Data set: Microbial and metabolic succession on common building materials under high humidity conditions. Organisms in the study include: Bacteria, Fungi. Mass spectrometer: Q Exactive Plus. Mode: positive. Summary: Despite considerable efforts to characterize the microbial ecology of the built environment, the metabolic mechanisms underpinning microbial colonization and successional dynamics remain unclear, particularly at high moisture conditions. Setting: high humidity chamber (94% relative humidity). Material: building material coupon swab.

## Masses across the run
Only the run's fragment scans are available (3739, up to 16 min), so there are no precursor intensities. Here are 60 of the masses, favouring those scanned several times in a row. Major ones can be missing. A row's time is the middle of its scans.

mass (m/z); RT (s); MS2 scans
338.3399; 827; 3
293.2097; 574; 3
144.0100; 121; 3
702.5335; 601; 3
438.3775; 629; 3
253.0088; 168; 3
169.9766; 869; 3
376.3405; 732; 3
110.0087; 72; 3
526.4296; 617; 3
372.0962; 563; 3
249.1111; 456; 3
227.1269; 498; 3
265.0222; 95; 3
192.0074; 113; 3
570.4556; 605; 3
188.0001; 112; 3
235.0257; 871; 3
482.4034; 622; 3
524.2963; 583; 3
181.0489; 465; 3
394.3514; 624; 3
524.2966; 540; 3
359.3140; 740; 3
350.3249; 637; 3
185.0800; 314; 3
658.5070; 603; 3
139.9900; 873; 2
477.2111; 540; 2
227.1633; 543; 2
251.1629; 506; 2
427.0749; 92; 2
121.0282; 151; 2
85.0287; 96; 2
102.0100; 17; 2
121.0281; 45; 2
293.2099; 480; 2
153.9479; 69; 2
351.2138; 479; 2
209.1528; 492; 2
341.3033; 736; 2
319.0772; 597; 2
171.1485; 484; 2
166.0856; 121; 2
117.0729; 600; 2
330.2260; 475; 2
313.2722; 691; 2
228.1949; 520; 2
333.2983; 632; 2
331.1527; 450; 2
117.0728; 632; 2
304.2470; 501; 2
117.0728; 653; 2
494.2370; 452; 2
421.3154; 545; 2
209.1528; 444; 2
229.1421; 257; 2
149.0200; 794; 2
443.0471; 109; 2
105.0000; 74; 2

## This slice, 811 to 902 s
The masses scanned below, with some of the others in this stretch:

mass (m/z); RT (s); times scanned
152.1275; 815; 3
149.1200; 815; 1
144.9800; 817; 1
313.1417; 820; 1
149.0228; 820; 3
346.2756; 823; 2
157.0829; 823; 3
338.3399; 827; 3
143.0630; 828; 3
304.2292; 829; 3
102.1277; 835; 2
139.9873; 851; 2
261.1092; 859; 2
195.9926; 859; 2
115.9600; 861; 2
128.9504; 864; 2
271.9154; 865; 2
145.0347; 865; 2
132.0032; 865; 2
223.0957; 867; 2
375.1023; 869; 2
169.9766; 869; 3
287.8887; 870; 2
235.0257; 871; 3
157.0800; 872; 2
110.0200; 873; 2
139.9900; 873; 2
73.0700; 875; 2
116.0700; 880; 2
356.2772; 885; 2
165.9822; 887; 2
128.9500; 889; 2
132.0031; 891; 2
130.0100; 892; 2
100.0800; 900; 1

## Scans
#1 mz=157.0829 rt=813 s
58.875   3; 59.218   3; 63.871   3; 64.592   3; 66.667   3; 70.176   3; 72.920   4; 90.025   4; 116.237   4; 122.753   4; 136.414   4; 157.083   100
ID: Ion formula probably C6H14NaO3+. This ion alone may not settle the call.

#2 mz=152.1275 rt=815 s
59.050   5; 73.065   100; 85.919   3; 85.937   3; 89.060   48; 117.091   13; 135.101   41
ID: Precursor loses NH3 to 135.101, H2O + NH3 to 117.091. [M+NH4]+ of C6H14O3, probably 2-(2-Ethoxyethoxy)ethanol, CCOCCOCCO. Estimated probability 0.81.
Ranked candidates for C6H14O3 [M+NH4]+: 2-(2-Ethoxyethoxy)ethanol, CCOCCOCCO 0.81; something else 0.19

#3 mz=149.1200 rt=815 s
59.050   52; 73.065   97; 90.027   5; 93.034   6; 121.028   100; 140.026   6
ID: Unknown.

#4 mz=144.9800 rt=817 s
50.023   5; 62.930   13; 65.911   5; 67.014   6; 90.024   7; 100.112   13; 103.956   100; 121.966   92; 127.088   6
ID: Reads as inorganic or metal-containing ion. Estimated probability 0.80.

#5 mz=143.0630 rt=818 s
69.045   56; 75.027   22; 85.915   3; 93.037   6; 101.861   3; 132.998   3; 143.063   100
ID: Likely formula C6H10N2S ([M+H]+, ion C6H11N2S+). This scan alone may not settle the call. Estimated probability 0.86.

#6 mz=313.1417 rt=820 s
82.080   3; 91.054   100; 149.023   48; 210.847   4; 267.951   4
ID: Likely Benzyl butyl phthalate, CCCCOC(=O)c1ccccc1C(=O)OCc1ccccc1 or a close isomer (C19H20O4, [M+H]+). Estimated probability 0.90. Likely class: Benzene and substituted derivatives.

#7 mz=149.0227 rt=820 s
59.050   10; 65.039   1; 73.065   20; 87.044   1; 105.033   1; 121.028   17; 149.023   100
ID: Precursor loses CO to 121.028. Ion formula C8H5O3+; adduct and structure open. This scan alone may not settle the call.

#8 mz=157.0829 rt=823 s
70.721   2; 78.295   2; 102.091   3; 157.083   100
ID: Ion formula C6H14NaO3+; adduct and structure open. This ion alone may not settle the call.

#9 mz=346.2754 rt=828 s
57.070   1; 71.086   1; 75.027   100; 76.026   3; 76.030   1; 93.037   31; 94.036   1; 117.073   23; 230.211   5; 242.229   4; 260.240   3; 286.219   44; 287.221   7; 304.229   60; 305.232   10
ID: Precursor loses C3H6 to 304.229. Formula candidates: C19H40NO2S+, score 0.11.

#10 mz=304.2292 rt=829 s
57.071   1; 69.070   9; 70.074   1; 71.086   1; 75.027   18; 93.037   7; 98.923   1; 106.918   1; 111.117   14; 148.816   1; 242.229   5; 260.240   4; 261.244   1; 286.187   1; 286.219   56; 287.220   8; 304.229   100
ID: Precursor loses H2O to 286.219. Small ions: 111.117 C8H15+, 69.070 C5H9+. Formula candidates: C16H34NO2S+, score 0.55. Top candidate: [M+H]+ of C16H33NO2S.

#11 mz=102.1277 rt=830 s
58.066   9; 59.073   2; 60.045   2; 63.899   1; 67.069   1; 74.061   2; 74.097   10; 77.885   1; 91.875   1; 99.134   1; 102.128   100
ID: Precursor loses C2H4 to 74.097. Likely formula C6H15N ([M+H]+, ion C6H16N+). This scan alone may not settle the call. Estimated probability 0.91.
Ranked candidates for C6H15N [M+H]+: Triethylamine, CCN(CC)CC 0.37; hexylamine, CCCCCCN 0.22; methanidyl(3-methylbutyl)azanium, [CH2-][NH2+]CCC(C)C 0.04; something else 0.37

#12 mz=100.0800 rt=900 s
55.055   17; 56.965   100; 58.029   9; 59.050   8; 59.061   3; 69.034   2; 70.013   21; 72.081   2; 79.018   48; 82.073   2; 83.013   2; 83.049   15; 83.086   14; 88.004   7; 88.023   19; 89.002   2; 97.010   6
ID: Unassigned.

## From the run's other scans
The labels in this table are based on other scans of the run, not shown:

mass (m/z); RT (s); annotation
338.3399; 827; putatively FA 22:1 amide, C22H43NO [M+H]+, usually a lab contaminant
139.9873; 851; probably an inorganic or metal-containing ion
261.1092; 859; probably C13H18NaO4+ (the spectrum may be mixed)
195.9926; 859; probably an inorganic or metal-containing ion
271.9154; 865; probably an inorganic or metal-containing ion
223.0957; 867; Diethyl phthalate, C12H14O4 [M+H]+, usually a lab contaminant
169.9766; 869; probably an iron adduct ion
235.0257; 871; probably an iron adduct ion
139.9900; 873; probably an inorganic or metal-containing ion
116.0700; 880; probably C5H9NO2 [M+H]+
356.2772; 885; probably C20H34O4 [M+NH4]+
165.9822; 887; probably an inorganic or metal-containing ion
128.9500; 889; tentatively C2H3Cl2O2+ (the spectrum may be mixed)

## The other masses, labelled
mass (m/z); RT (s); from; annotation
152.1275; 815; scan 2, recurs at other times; likely 2-(2-Ethoxyethoxy)ethanol, C6H14O3 [M+NH4]+, usually a lab contaminant (perhaps background, or a peak's tail)
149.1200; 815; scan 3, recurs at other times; unlabelled (perhaps background, or a peak's tail)
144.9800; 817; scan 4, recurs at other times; probably an inorganic or metal-containing ion (perhaps background, or a peak's tail)
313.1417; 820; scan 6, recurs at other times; likely Benzyl butyl phthalate or an isomer, C19H20O4 [M+H]+, usually a lab contaminant (perhaps background, or a peak's tail)
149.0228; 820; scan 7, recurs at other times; probably C8H5O3+ (perhaps background, or a peak's tail)
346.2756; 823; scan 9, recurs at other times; unlabelled (perhaps background, or a peak's tail)
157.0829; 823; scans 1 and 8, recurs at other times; tentatively C6H14NaO3+ (perhaps background, or a peak's tail)
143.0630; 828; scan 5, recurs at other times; probably C6H10N2S [M+H]+ (perhaps background, or a peak's tail)
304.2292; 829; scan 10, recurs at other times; unlabelled (perhaps background, or a peak's tail)
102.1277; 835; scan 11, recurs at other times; probably C6H15N [M+H]+ (perhaps background, or a peak's tail)
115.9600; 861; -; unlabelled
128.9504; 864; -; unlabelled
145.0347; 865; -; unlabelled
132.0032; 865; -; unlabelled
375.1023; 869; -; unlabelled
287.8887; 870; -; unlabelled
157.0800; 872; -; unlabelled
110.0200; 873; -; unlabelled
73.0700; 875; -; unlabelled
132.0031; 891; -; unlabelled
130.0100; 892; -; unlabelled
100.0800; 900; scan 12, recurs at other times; unlabelled (perhaps background, or a peak's tail)